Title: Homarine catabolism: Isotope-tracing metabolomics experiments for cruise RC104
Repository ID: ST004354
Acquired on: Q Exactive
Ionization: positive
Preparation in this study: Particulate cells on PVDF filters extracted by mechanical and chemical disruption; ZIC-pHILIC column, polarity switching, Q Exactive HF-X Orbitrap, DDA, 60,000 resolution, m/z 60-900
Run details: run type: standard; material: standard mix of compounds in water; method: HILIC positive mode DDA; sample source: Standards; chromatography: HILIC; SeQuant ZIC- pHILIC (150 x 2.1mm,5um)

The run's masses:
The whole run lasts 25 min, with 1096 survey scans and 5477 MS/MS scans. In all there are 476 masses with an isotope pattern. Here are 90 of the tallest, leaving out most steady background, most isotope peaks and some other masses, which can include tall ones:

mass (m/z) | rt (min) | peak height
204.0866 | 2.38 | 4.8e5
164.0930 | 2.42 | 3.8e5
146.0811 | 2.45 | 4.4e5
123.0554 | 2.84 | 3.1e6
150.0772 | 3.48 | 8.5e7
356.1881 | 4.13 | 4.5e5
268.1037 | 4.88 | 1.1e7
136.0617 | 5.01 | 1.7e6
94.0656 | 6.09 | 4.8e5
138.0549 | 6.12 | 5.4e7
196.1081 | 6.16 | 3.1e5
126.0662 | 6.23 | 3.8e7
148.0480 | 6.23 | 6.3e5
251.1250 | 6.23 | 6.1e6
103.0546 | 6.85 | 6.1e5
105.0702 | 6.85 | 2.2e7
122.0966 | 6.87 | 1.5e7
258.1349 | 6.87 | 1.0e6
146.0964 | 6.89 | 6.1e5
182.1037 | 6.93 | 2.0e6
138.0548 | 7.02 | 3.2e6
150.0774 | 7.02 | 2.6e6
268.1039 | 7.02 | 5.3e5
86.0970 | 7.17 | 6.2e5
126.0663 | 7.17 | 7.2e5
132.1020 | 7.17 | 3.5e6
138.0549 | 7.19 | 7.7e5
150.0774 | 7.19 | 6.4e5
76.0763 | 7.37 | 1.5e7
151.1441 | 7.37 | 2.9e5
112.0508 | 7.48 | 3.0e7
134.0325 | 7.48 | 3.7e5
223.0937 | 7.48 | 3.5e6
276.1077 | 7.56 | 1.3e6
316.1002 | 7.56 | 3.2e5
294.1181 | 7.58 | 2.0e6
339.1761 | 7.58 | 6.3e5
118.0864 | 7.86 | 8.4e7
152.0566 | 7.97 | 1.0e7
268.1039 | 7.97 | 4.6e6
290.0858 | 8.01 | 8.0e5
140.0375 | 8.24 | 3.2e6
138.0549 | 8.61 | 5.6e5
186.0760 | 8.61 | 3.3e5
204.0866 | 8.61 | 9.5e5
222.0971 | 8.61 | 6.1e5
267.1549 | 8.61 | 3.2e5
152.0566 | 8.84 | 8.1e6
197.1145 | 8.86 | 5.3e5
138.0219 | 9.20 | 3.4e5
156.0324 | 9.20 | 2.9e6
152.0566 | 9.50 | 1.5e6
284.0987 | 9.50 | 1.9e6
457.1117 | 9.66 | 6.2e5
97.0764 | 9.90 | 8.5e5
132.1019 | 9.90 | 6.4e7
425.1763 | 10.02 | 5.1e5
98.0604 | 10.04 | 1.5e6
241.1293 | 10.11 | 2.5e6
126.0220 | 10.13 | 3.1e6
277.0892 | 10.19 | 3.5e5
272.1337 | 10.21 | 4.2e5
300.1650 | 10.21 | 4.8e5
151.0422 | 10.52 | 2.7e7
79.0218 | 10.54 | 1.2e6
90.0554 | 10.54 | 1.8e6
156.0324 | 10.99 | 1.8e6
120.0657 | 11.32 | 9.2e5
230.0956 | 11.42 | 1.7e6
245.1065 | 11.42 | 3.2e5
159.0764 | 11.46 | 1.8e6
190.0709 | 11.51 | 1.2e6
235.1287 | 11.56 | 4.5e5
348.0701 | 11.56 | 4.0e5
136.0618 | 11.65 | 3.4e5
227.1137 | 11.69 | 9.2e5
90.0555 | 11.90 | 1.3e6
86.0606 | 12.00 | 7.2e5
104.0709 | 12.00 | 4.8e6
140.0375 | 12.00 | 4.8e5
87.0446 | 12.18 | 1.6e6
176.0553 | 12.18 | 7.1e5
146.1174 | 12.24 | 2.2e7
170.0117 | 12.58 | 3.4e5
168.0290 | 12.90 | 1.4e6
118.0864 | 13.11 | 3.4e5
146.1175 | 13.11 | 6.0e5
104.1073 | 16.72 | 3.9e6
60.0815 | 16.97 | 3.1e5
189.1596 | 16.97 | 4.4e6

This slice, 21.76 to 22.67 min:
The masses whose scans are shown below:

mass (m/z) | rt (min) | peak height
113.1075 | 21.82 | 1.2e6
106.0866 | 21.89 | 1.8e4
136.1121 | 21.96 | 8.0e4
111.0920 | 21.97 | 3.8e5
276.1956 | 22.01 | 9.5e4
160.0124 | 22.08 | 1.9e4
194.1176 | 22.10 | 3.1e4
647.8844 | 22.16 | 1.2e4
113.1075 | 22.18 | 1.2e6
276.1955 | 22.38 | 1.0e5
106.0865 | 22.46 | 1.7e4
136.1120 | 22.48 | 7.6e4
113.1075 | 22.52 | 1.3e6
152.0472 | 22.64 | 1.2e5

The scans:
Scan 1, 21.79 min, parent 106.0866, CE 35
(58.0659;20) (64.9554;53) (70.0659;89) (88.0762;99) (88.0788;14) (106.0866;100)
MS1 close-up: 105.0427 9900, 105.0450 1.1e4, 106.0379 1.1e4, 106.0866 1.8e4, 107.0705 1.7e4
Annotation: C4H11NO2, seen as [M+H]+; assigned to Diethanolamine, OCCNCCO. Confidence 0.96. Class: Organonitrogen compounds.
Chance of each structure for C4H11NO2 [M+H]+:
Diethanolamine, OCCNCCO (0.96)
not listed (0.04)
Peaks:
m/z 106.0866 precursor
m/z 88.0762 C4H10NO+ (H2O lost)
m/z 70.0659 C4H8N+ (2 H2O lost)
m/z 58.0659 C3H8N+ (CH4O2 lost)

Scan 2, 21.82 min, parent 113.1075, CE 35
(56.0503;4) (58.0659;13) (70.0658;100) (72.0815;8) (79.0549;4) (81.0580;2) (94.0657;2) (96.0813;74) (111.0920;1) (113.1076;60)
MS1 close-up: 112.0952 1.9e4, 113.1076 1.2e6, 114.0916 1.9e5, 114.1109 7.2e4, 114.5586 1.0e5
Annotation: Likely formula C6H12N2 ([M+H]+, ion C6H13N2+). Confidence 0.96.
Peaks:
m/z 113.1076 precursor
m/z 96.0813 C6H10N+ (NH3 lost)
m/z 72.0815 C4H10N+ (C2H3N lost)
m/z 70.0658 C4H8N+ (C2H5N lost)
m/z 58.0659 C3H8N+ (C3H5N lost)

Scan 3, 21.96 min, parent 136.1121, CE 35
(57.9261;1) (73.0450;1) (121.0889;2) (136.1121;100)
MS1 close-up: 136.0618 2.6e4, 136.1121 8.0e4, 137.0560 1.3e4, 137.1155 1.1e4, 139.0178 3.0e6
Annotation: Ion formula C9H14N+; adduct and structure open. Confidence 1.00.
Peaks:
m/z 136.1121 precursor
m/z 121.0889 C8H11N+•

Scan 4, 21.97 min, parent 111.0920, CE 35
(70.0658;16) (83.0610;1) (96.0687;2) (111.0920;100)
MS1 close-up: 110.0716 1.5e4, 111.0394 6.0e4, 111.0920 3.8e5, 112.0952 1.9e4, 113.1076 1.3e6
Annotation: Ion formula C6H11N2+; adduct and structure open. Confidence 0.99.
Peaks:
m/z 111.0920 precursor
m/z 70.0658 C4H8N+ (C2H3N lost)

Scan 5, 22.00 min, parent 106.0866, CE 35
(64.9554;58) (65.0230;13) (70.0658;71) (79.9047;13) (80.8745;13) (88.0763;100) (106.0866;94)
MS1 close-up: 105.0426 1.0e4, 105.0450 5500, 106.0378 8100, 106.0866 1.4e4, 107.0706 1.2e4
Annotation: C4H11NO2, seen as [M+H]+; assigned to Diethanolamine, OCCNCCO. Confidence 0.95.
Chance of each structure for C4H11NO2 [M+H]+:
Diethanolamine, OCCNCCO (0.95)
not listed (0.05)
Peaks:
m/z 106.0866 precursor
m/z 88.0763 C4H10NO+ (H2O lost)
m/z 70.0658 C4H8N+ (2 H2O lost)

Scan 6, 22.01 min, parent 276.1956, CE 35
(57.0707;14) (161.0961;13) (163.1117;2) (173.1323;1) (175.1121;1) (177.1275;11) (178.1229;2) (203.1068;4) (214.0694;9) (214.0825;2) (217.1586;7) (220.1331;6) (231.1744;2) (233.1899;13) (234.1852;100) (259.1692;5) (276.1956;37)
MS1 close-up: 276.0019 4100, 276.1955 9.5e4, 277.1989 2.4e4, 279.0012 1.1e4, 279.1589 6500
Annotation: Ion formula C17H26NO2+; adduct and structure open. Confidence 0.93.
Peaks:
m/z 276.1956 precursor
m/z 259.1692 C17H23O2+ (NH3 lost)
m/z 234.1852 C15H24NO+ (C2H2O lost)
m/z 233.1899 C16H25O+ (HNCO lost)
m/z 220.1331 C13H18NO2+ (C4H8 lost)
m/z 217.1586 C15H21O+ (C2H5NO lost)
m/z 203.1068 C13H15O2+ (C4H11N lost)
m/z 177.1275 C12H17O+ (C5H9NO lost)
m/z 161.0961 C11H13O+ (C6H13NO lost)
m/z 57.0707 C4H9+

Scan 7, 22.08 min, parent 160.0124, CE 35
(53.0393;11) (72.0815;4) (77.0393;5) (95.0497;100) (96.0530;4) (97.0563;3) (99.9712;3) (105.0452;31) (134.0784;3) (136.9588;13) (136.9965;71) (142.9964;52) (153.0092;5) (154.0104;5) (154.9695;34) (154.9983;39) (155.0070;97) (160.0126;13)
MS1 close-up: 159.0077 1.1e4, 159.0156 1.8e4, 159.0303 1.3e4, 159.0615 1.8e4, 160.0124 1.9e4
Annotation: Unknown.

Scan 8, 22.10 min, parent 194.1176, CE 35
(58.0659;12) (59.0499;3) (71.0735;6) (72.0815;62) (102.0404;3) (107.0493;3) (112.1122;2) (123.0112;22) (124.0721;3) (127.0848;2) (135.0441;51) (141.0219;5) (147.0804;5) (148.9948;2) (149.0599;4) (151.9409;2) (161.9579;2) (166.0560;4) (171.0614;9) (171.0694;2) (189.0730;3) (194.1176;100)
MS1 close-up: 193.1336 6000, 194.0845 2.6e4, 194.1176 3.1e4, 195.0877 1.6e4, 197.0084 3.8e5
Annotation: Ion formula C11H16NO2+; adduct and structure open. Confidence 0.98.
Peaks:
m/z 194.1176 precursor
m/z 149.0599 C9H9O2+ (C2H7N lost)
m/z 147.0804 C10H11O+ (CH5NO lost)
m/z 135.0441 C8H7O2+ (C3H9N lost)
m/z 107.0493 C7H7O+ (C4H9NO lost)
m/z 72.0815 C4H10N+ (C7H6O2 lost)
m/z 59.0499 C3H7O+ (C8H9NO lost)
m/z 58.0659 C3H8N+ (C8H8O2 lost)

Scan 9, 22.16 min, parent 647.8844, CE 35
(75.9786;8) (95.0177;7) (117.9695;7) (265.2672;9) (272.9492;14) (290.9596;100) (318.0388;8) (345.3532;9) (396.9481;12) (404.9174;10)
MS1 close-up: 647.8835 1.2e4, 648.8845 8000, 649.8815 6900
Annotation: Reads as inorganic or metal-containing ion. Confidence 0.80.

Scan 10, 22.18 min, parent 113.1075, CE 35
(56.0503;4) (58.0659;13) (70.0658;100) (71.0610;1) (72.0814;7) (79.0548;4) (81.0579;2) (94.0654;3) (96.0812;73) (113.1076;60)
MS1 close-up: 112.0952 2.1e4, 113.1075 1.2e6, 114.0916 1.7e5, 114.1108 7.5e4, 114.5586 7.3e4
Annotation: Likely formula C6H12N2 ([M+H]+, ion C6H13N2+). Confidence 0.96.
Peaks:
m/z 113.1076 precursor
m/z 96.0812 C6H10N+ (NH3 lost)
m/z 72.0814 C4H10N+ (C2H3N lost)
m/z 70.0658 C4H8N+ (C2H5N lost)
m/z 58.0659 C3H8N+ (C3H5N lost)
m/z 56.0503 C3H6N+ (C3H7N lost)

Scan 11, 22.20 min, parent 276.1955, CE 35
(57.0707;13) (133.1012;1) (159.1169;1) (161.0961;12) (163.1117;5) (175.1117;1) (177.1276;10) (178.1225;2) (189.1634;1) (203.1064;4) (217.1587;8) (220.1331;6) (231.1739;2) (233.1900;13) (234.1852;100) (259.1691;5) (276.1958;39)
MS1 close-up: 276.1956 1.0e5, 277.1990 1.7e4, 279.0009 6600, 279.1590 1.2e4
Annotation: Ion formula C17H26NO2+; adduct and structure open. Confidence 0.93.
Peaks:
m/z 276.1958 precursor
m/z 259.1691 C17H23O2+ (NH3 lost)
m/z 234.1852 C15H24NO+ (C2H2O lost)
m/z 233.1900 C16H25O+ (HNCO lost)
m/z 220.1331 C13H18NO2+ (C4H8 lost)
m/z 217.1587 C15H21O+ (C2H5NO lost)
m/z 177.1276 C12H17O+ (C5H9NO lost)
m/z 163.1117 C11H15O+ (C6H11NO lost)
m/z 161.0961 C11H13O+ (C6H13NO lost)
m/z 57.0707 C4H9+

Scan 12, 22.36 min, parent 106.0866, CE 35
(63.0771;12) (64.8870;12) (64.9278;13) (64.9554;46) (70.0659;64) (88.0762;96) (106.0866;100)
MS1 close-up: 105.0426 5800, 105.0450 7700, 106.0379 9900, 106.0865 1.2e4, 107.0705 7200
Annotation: C4H11NO2, seen as [M+H]+; assigned to Diethanolamine, OCCNCCO. Confidence 0.95.
Chance of each structure for C4H11NO2 [M+H]+:
Diethanolamine, OCCNCCO (0.95)
not listed (0.05)
Peaks:
m/z 106.0866 precursor
m/z 88.0762 C4H10NO+ (H2O lost)
m/z 70.0659 C4H8N+ (2 H2O lost)

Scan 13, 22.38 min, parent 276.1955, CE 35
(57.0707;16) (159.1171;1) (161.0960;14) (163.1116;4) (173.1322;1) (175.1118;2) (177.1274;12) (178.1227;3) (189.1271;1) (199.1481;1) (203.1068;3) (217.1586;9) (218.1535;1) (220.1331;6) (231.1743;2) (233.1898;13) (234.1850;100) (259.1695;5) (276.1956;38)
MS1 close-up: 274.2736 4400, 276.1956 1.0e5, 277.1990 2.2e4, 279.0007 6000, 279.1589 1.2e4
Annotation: Ion formula C17H26NO2+; adduct and structure open. Confidence 0.93.
Chance of each structure for C17H25NO2 [M+H]+:
CC(C)(C)c1cc(C2CC(=O)N2)cc(C(C)(C)C)c1O (in silico) (0.10)
3-(3,5-ditert-butyl-2-hydroxyphenyl)prop-2-enamide, CC(C)(C)c1cc(C=CC(N)=O)c(O)c(C(C)(C)C)c1 (0.03)
not listed (0.87)
Peaks:
m/z 276.1956 precursor
m/z 259.1695 C17H23O2+ (NH3 lost)
m/z 234.1850 C15H24NO+ (C2H2O lost)
m/z 233.1898 C16H25O+ (HNCO lost)
m/z 220.1331 C13H18NO2+ (C4H8 lost)
m/z 217.1586 C15H21O+ (C2H5NO lost)
m/z 177.1274 C12H17O+ (C5H9NO lost)
m/z 163.1116 C11H15O+ (C6H11NO lost)
m/z 161.0960 C11H13O+ (C6H13NO lost)
m/z 57.0707 C4H9+

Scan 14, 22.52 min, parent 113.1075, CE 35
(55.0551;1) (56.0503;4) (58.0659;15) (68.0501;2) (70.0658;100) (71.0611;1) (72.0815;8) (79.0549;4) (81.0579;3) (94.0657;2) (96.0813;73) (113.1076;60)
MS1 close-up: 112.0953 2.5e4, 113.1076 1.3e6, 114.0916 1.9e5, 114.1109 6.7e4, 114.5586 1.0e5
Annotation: Likely formula C6H12N2 ([M+H]+, ion C6H13N2+). Confidence 0.96.
Peaks:
m/z 113.1076 precursor
m/z 96.0813 C6H10N+ (NH3 lost)
m/z 72.0815 C4H10N+ (C2H3N lost)
m/z 70.0658 C4H8N+ (C2H5N lost)
m/z 58.0659 C3H8N+ (C3H5N lost)
m/z 56.0503 C3H6N+ (C3H7N lost)

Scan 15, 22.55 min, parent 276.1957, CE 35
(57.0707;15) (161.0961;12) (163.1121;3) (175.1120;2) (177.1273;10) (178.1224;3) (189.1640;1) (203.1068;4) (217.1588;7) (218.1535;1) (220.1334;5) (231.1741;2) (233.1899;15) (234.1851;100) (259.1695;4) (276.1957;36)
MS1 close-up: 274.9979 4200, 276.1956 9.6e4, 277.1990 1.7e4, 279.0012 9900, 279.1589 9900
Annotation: Ion formula C17H26NO2+; adduct and structure open. Confidence 0.93.
Peaks:
m/z 276.1957 precursor
m/z 259.1695 C17H23O2+ (NH3 lost)
m/z 234.1851 C15H24NO+ (C2H2O lost)
m/z 233.1899 C16H25O+ (HNCO lost)
m/z 220.1334 C13H18NO2+ (C4H8 lost)
m/z 217.1588 C15H21O+ (C2H5NO lost)
m/z 177.1273 C12H17O+ (C5H9NO lost)
m/z 161.0961 C11H13O+ (C6H13NO lost)
m/z 57.0707 C4H9+

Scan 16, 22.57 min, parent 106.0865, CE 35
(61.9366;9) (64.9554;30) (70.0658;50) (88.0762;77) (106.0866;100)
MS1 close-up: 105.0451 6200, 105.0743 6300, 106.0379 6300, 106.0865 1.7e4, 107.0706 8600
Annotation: C4H11NO2, seen as [M+H]+; assigned to Diethanolamine, OCCNCCO. Confidence 0.96.
Chance of each structure for C4H11NO2 [M+H]+:
Diethanolamine, OCCNCCO (0.96)
not listed (0.04)
Peaks:
m/z 106.0866 precursor
m/z 88.0762 C4H10NO+ (H2O lost)
m/z 70.0658 C4H8N+ (2 H2O lost)

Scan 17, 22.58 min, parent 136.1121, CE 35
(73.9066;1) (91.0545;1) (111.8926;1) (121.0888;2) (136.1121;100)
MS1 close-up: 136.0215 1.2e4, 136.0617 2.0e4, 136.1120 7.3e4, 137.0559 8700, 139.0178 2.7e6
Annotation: Ion formula C9H14N+; adduct and structure open. Confidence 0.97.
Peaks:
m/z 136.1121 precursor
m/z 121.0888 C8H11N+•
m/z 91.0545 C7H7+ (C2H7N lost)

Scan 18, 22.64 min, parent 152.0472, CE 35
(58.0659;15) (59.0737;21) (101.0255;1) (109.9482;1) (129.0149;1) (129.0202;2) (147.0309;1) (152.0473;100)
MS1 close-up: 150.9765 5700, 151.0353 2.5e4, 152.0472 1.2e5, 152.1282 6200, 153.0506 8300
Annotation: Likely formula C6H11NO ([M+K]+, ion C6H11KNO+). Another ion of the same compound would help confirm this. Confidence 0.74.
Peaks:
m/z 152.0473 precursor
m/z 58.0659 C3H8N+ (C3H3KO lost)

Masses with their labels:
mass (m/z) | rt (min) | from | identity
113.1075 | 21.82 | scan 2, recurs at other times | probably C6H12N2 [M+H]+ (perhaps background, or a peak's tail)
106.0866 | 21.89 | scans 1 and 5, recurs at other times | Diethanolamine, C4H11NO2 [M+H]+, usually a lab contaminant (perhaps background, or a peak's tail)
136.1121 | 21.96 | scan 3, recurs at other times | C9H14N+ (perhaps background, or a peak's tail)
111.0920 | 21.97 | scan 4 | C6H11N2+
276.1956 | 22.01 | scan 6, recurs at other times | C17H26NO2+ (perhaps background, or a peak's tail)
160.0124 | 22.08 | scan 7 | unknown
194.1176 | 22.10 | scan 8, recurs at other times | C11H16NO2+ (perhaps background, or a peak's tail)
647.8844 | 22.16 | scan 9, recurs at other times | probably an inorganic or metal-containing ion (perhaps background, or a peak's tail)
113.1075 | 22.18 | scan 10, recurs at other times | probably C6H12N2 [M+H]+ (perhaps background, or a peak's tail)
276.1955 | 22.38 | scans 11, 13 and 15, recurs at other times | C17H26NO2+ (perhaps background, or a peak's tail)
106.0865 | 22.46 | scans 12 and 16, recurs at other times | Diethanolamine, C4H11NO2 [M+H]+, usually a lab contaminant (perhaps background, or a peak's tail)
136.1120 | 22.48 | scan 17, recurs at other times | C9H14N+ (perhaps background, or a peak's tail)
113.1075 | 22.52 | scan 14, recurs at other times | probably C6H12N2 [M+H]+ (perhaps background, or a peak's tail)
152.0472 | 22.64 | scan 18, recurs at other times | probably C6H11NO [M+K]+ (perhaps background, or a peak's tail)